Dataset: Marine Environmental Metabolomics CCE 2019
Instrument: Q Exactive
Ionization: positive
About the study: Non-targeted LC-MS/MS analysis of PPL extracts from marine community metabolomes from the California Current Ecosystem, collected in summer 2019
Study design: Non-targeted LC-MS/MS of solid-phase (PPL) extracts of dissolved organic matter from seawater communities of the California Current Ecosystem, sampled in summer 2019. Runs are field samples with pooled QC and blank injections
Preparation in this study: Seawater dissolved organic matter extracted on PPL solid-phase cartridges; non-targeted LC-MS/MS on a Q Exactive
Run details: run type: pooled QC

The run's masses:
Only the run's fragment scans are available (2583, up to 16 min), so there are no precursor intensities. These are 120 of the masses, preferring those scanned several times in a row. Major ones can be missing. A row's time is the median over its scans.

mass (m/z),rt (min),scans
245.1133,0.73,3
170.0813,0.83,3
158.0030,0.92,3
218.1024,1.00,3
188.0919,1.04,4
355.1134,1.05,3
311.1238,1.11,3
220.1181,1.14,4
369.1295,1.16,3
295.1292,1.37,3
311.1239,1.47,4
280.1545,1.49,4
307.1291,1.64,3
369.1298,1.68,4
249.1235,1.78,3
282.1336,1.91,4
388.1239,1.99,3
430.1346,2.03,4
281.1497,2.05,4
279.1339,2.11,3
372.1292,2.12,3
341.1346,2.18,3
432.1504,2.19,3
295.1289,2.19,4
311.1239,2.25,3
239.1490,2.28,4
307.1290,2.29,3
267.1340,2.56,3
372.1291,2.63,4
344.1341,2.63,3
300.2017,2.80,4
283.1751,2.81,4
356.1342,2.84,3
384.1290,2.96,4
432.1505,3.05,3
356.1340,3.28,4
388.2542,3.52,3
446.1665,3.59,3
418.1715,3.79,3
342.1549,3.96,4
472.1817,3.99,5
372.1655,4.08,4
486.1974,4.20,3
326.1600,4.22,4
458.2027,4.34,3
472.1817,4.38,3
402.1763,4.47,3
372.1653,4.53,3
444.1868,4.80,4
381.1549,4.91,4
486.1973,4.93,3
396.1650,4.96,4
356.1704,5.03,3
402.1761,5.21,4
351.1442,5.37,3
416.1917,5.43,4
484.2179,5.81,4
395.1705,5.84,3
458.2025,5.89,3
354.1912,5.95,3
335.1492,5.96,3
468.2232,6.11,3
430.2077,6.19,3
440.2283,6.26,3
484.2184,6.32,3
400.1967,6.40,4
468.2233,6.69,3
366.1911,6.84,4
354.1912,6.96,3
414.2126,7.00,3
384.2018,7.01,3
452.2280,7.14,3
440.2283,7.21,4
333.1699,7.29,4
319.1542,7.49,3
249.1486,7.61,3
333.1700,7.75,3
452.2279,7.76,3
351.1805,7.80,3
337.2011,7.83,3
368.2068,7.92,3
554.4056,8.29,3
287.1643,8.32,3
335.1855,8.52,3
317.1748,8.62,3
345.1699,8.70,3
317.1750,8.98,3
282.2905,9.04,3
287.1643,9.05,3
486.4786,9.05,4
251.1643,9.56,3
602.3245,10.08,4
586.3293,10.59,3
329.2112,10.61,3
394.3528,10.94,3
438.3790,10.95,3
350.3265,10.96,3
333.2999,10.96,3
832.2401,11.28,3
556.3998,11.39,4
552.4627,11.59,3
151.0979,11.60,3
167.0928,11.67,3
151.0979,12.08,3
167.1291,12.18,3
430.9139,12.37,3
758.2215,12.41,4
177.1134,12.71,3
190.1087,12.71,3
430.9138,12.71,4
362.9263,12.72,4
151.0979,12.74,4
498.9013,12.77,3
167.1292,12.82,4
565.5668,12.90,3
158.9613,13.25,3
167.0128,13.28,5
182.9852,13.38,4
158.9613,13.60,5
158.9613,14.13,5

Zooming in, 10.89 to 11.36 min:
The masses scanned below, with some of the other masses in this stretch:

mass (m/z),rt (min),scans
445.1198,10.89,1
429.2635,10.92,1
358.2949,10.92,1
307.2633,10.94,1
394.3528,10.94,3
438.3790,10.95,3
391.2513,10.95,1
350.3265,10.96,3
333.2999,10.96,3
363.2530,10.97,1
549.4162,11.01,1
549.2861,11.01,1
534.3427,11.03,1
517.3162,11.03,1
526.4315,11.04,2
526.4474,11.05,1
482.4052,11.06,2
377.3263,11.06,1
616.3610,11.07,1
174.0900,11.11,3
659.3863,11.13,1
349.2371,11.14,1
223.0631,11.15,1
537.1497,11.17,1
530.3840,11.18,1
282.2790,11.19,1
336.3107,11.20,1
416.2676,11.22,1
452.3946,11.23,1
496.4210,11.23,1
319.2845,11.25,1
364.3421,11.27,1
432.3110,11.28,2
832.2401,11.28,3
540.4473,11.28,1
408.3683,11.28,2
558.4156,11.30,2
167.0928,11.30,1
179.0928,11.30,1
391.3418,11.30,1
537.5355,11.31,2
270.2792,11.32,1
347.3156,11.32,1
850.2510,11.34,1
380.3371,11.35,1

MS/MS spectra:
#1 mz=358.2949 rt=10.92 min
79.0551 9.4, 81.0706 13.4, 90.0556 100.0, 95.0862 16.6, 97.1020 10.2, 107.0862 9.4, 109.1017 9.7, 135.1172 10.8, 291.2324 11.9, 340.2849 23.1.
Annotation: Composition C20H40NO4+; not identified further.
Peak formulas, by exact mass:
- 340.2849 C20H38NO3+ (H2O lost)
- 291.2324 C19H31O2+
- 135.1172 C10H15+
- 109.1017 C8H13+
- 107.0862 C8H11+
- 97.1020 C7H13+
- 95.0862 C7H11+
- 90.0556 C3H8NO2+
- 81.0706 C6H9+
- 79.0551 C6H7+

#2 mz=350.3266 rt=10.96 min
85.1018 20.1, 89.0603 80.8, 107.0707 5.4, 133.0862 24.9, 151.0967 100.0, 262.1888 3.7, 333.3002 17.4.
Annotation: [M+NH4]+ of C19H40O4; a weak lead is 2-[2-(2-tridecoxyethoxy)ethoxy]ethanol, CCCCCCCCCCCCCOCCOCCOCCO or something close to it.
Peak formulas, by exact mass:
- 333.3002 C19H41O4+ (NH3 lost)
- 151.0967 C6H15O4+ (C13H29N lost)
- 107.0707 C4H11O3+
- 85.1018 C6H13+

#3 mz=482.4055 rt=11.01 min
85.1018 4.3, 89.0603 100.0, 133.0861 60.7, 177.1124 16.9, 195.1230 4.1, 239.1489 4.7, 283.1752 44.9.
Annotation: C25H56NO7+; most likely C25H52O7 as [M+NH4]+. No structure assigned.
Possible structures for C25H52O7 [M+NH4]+ (probability):
- CCCCCCCCCCCCCOCCOCCOCCOCCOCCOCCO, p=0.27
- CCCCCCCCCCCC(C)OCCOCCOCCOCCOCCOCCO (in silico), p=0.08
- none of these, p=0.65
Peak formulas, by exact mass:
- 195.1230 C8H19O5+
- 85.1018 C6H13+

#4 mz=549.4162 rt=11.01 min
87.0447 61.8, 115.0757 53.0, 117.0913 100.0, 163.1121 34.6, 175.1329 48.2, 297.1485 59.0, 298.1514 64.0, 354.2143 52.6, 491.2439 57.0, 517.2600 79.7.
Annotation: By mass alone: 163.1121 C11H15O+, 117.0913 C6H13O2+, 115.0757 C6H11O2+, 87.0447 C4H7O2+.

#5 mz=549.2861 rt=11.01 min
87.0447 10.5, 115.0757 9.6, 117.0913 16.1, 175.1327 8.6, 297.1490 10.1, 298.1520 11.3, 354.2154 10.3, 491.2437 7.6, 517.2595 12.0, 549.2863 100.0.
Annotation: By mass alone: 117.0913 C6H13O2+, 115.0757 C6H11O2+, 87.0447 C4H7O2+.

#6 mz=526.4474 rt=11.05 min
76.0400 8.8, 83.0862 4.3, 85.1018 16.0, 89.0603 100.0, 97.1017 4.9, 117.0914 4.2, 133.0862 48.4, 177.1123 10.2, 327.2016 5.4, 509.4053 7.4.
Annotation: Composition C31H60NO5+; not identified further. A better scan would help confirm this.
Peak formulas, by exact mass:
- 117.0914 C6H13O2+
- 97.1017 C7H13+
- 85.1018 C6H13+
- 83.0862 C6H11+
- 76.0400 C2H6NO2+

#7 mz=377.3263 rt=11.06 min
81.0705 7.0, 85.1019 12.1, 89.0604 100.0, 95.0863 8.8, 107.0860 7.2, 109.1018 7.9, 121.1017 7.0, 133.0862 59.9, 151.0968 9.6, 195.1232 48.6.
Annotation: [M+H]+ of C21H44O5; a weak lead is 2-[2-[2-(2-tridecoxyethoxy)ethoxy]ethoxy]ethanol, CCCCCCCCCCCCCOCCOCCOCCOCCO or something close to it.
Peak formulas, by exact mass:
- 195.1232 C8H19O5+ (C13H26 lost)
- 151.0968 C6H15O4+
- 121.1017 C9H13+
- 109.1018 C8H13+
- 107.0860 C8H11+
- 95.0863 C7H11+
- 85.1019 C6H13+
- 81.0705 C6H9+

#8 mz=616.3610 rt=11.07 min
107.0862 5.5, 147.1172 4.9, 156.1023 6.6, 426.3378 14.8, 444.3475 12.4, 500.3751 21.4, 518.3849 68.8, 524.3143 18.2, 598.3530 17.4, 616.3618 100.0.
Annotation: Precursor loses H2O to 598.3530, H3PO4 to 518.3849. By mass alone: 156.1023 C8H14NO2+, 147.1172 C11H15+, 107.0862 C8H11+. Ranked ion formulas (unconfirmed): C33H55KNO7+ 0.42. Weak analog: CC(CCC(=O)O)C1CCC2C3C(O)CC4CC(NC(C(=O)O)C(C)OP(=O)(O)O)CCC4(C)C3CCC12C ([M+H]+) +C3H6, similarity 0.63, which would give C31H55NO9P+.

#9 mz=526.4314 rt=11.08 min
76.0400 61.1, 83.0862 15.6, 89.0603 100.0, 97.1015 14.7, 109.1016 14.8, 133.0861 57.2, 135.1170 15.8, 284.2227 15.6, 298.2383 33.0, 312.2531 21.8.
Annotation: Composition C27H60NO8+; not identified further. A better scan would help confirm this.
Peak formulas, by exact mass:
- 284.2227 C16H30NO3+
- 135.1170 C10H15+
- 109.1016 C8H13+
- 97.1015 C7H13+
- 83.0862 C6H11+

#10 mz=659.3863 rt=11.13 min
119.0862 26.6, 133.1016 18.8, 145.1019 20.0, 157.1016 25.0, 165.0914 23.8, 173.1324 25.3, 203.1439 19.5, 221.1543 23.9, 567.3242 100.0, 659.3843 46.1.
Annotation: By mass alone: 157.1016 C12H13+, 119.0862 C9H11+. Ranked ion formulas (unconfirmed): C31H55N4O11+ 0.32; C41H56O5P+ 0.28.

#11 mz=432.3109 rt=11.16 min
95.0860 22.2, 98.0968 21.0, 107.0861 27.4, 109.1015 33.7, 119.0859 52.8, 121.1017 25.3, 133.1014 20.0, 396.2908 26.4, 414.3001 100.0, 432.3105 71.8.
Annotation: Composition C26H42NO4+; not identified further.
Peak formulas, by exact mass:
- 432.3105 C26H42NO4+ (precursor)
- 396.2908 C26H38NO2+ (2 H2O lost)
- 121.1017 C9H13+
- 119.0859 C9H11+
- 109.1015 C8H13+
- 107.0861 C8H11+
- 98.0968 C6H12N+
- 95.0860 C7H11+

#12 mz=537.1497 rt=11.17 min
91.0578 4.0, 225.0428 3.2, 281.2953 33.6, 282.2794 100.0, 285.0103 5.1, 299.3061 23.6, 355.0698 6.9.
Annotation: Likely siloxane background ion. A better scan would help confirm this.

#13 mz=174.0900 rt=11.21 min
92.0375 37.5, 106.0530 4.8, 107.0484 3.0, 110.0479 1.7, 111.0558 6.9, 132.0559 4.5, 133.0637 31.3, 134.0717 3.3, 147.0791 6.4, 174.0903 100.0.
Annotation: Precursor loses HCN to 147.0791. By mass alone: 134.0717 C7H8N3+, 132.0559 C7H6N3+.

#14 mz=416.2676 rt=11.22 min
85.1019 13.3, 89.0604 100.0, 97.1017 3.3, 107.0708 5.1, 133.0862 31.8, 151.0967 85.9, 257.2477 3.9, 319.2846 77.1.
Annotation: Likely 2-[2-(2-dodecoxyethoxy)ethoxy]ethyl hydrogen sulfate, CCCCCCCCCCCCOCCOCCOCCOS(=O)(=O)O or a close isomer (C18H38O7S, [M+NH4]+).
Peak formulas, by exact mass:
- 319.2846 C18H39O4+ (H3NO3S lost)
- 151.0967 C6H15O4+
- 107.0708 C4H11O3+
- 89.0604 C4H9O2+
- 85.1019 C6H13+

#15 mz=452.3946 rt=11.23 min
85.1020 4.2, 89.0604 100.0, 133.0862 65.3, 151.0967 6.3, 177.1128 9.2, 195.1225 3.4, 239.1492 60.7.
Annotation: Likely CCCCCCCCCCCCCCOCCOCCOCCOCCOCCO or a close isomer (C24H50O6, [M+NH4]+). Class: Organooxygen compounds.
Peak formulas, by exact mass:
- 239.1492 C10H23O6+
- 151.0967 C6H15O4+
- 85.1020 C6H13+

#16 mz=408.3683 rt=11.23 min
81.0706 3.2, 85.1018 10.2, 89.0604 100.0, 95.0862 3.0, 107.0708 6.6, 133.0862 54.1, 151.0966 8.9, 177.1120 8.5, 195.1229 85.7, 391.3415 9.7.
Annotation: [M+NH4]+ of C22H46O5; a weak lead is 2-[2-[2-(2-tetradecoxyethoxy)ethoxy]ethoxy]ethanol, CCCCCCCCCCCCCCOCCOCCOCCOCCO or something close to it.
Peak formulas, by exact mass:
- 195.1229 C8H19O5+
- 151.0966 C6H15O4+
- 107.0708 C4H11O3+
- 85.1018 C6H13+

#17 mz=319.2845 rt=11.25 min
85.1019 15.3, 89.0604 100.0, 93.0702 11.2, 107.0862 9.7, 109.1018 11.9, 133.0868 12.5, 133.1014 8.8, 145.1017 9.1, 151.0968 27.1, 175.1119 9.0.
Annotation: Likely Triethylene Glycol Monododecyl Ether, CCCCCCCCCCCCOCCOCCOCCO or a close isomer (C18H38O4, [M+H]+).
Peak formulas, by exact mass:
- 151.0968 C6H15O4+ (C12H24 lost)
- 109.1018 C8H13+
- 107.0862 C8H11+
- 93.0702 C7H9+
- 85.1019 C6H13+

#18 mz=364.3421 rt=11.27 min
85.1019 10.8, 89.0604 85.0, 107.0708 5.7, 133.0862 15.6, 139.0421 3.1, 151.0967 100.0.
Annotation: [M+NH4]+ of C20H42O4; a weak lead is 2-[2-(2-tetradecoxyethoxy)ethoxy]ethanol, CCCCCCCCCCCCCCOCCOCCOCCO or something close to it. Class: Organooxygen compounds.
Peak formulas, by exact mass:
- 151.0967 C6H15O4+
- 107.0708 C4H11O3+
- 85.1019 C6H13+

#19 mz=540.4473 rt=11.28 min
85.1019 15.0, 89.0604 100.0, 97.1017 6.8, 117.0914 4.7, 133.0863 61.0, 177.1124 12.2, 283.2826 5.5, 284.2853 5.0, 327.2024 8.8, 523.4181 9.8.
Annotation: [M+NH4]+ of C28H58O8; a weak lead is CCCCCCCCCCCCCCOCCOCCOCCOCCOCCOCCOCCO or something close to it. Class: Organooxygen compounds.
Peak formulas, by exact mass:
- 327.2024 C14H31O8+
- 117.0914 C6H13O2+
- 97.1017 C7H13+
- 85.1019 C6H13+

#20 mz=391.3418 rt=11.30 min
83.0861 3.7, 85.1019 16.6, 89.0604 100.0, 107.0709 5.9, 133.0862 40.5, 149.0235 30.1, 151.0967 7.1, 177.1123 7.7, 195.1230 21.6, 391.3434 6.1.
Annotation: Comes out with scan 16, and the two masses fit one molecule, C22H46O5, as [M+NH4]+ there and [M+H]+ here. Likely 2-[2-[2-(2-tetradecoxyethoxy)ethoxy]ethoxy]ethanol, CCCCCCCCCCCCCCOCCOCCOCCOCCO or a close isomer (C22H46O5, [M+H]+).
Peak formulas, by exact mass:
- 391.3434 C22H47O5+ (precursor)
- 195.1230 C8H19O5+ (C14H28 lost)
- 151.0967 C6H15O4+
- 107.0709 C4H11O3+
- 85.1019 C6H13+

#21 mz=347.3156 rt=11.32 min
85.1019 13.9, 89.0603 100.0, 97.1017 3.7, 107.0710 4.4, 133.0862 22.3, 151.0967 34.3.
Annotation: Comes out with scan 18, and the two masses fit one molecule, C20H42O4, as [M+NH4]+ there and [M+H]+ here. Likely 2-[2-(2-tetradecoxyethoxy)ethoxy]ethanol, CCCCCCCCCCCCCCOCCOCCOCCO or a close isomer (C20H42O4, [M+H]+).
Peak formulas, by exact mass:
- 151.0967 C6H15O4+ (C14H28 lost)
- 107.0710 C4H11O3+
- 85.1019 C6H13+

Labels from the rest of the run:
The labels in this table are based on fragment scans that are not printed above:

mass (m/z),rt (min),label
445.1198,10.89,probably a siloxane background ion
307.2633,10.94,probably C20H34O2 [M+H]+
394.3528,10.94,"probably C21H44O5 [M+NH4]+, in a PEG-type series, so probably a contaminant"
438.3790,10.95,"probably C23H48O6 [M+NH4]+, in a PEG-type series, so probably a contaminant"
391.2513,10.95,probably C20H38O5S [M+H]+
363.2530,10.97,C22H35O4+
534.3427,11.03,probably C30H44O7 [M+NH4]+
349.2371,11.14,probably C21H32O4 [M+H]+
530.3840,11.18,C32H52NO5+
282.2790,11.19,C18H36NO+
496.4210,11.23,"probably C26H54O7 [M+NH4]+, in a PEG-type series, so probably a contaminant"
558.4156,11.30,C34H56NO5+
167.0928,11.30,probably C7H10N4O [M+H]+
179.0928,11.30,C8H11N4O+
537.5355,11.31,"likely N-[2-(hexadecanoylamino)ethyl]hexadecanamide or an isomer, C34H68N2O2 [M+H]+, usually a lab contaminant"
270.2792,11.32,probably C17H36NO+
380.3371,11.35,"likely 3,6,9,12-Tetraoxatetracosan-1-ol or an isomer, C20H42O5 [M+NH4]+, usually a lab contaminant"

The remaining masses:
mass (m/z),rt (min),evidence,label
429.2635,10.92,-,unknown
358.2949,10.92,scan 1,C20H40NO4+
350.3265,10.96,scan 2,"tentatively 2-[2-(2-tridecoxyethoxy)ethoxy]ethanol or an isomer, C19H40O4 [M+NH4]+, usually a lab contaminant"
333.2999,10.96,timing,"probably [M+H]+ of the molecule that gives 350.3265 (tentatively 2-[2-(2-tridecoxyethoxy)ethoxy]ethanol or an isomer), usually a lab contaminant"
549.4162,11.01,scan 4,unknown
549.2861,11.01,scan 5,unknown
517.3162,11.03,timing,probably [M+H]+ of the molecule that gives 534.3427 (C30H44O7)
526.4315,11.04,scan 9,"probably C27H60NO8+, in a PEG-type series, so probably a contaminant"
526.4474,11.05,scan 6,probably C31H60NO5+
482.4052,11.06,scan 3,"probably C25H52O7 [M+NH4]+, in a PEG-type series, so probably a contaminant"
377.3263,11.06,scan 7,"tentatively 2-[2-[2-(2-tridecoxyethoxy)ethoxy]ethoxy]ethanol or an isomer, C21H44O5 [M+H]+, usually a lab contaminant"
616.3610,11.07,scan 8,unknown
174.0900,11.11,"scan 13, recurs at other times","unknown (perhaps background, or a peak's tail)"
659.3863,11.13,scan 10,unknown
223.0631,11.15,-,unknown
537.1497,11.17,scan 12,probably a siloxane background ion
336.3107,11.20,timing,"probably [M+NH4]+ of the molecule that gives 319.2845 (likely Triethylene Glycol Monododecyl Ether or an isomer), usually a lab contaminant"
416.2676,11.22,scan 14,"likely 2-[2-(2-dodecoxyethoxy)ethoxy]ethyl hydrogen sulfate or an isomer, C18H38O7S [M+NH4]+, usually a lab contaminant"
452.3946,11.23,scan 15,"likely CCCCCCCCCCCCCCOCCOCCOCCOCCOCCO or an isomer, C24H50O6 [M+NH4]+, usually a lab contaminant"
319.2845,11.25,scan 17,"likely Triethylene Glycol Monododecyl Ether or an isomer, C18H38O4 [M+H]+, usually a lab contaminant"
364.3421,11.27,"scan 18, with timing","probably [M+NH4]+ of the molecule that gives 347.3156 (likely 2-[2-(2-tetradecoxyethoxy)ethoxy]ethanol or an isomer), usually a lab contaminant"
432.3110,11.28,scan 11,C26H42NO4+
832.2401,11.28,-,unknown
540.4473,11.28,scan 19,"tentatively CCCCCCCCCCCCCCOCCOCCOCCOCCOCCOCCOCCO or an isomer, C28H58O8 [M+NH4]+, usually a lab contaminant"
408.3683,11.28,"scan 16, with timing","probably [M+NH4]+ of the molecule that gives 391.3418 (C22H46O5), usually a lab contaminant"
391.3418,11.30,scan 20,"likely 2-[2-[2-(2-tetradecoxyethoxy)ethoxy]ethoxy]ethanol or an isomer, C22H46O5 [M+H]+, usually a lab contaminant"
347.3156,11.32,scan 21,"likely 2-[2-(2-tetradecoxyethoxy)ethoxy]ethanol or an isomer, C20H42O4 [M+H]+, usually a lab contaminant"
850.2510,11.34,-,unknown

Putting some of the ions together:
- At 10.96 min, 2 masses probably come from one molecule, tentatively 2-[2-(2-tridecoxyethoxy)ethoxy]ethanol or an isomer (C19H40O4), usually a lab contaminant: 350.3265 [M+NH4]+ and 333.2999 [M+H]+.
- At 11.03 min, 2 masses probably come from one molecule, C30H44O7: 534.3427 [M+NH4]+ and 517.3162 [M+H]+.
- At 11.25 min, 2 masses probably come from one molecule, likely Triethylene Glycol Monododecyl Ether or an isomer (C18H38O4), usually a lab contaminant: 319.2845 [M+H]+ and 336.3107 [M+NH4]+.
- At 11.30 min, 2 masses probably come from one molecule, likely 2-[2-[2-(2-tetradecoxyethoxy)ethoxy]ethoxy]ethanol or an isomer (C22H46O5), usually a lab contaminant: 391.3418 [M+H]+ and 408.3683 [M+NH4]+.
- At 11.32 min, 2 masses probably come from one molecule, likely 2-[2-(2-tetradecoxyethoxy)ethoxy]ethanol or an isomer (C20H42O4), usually a lab contaminant: 347.3156 [M+H]+ and 364.3421 [M+NH4]+.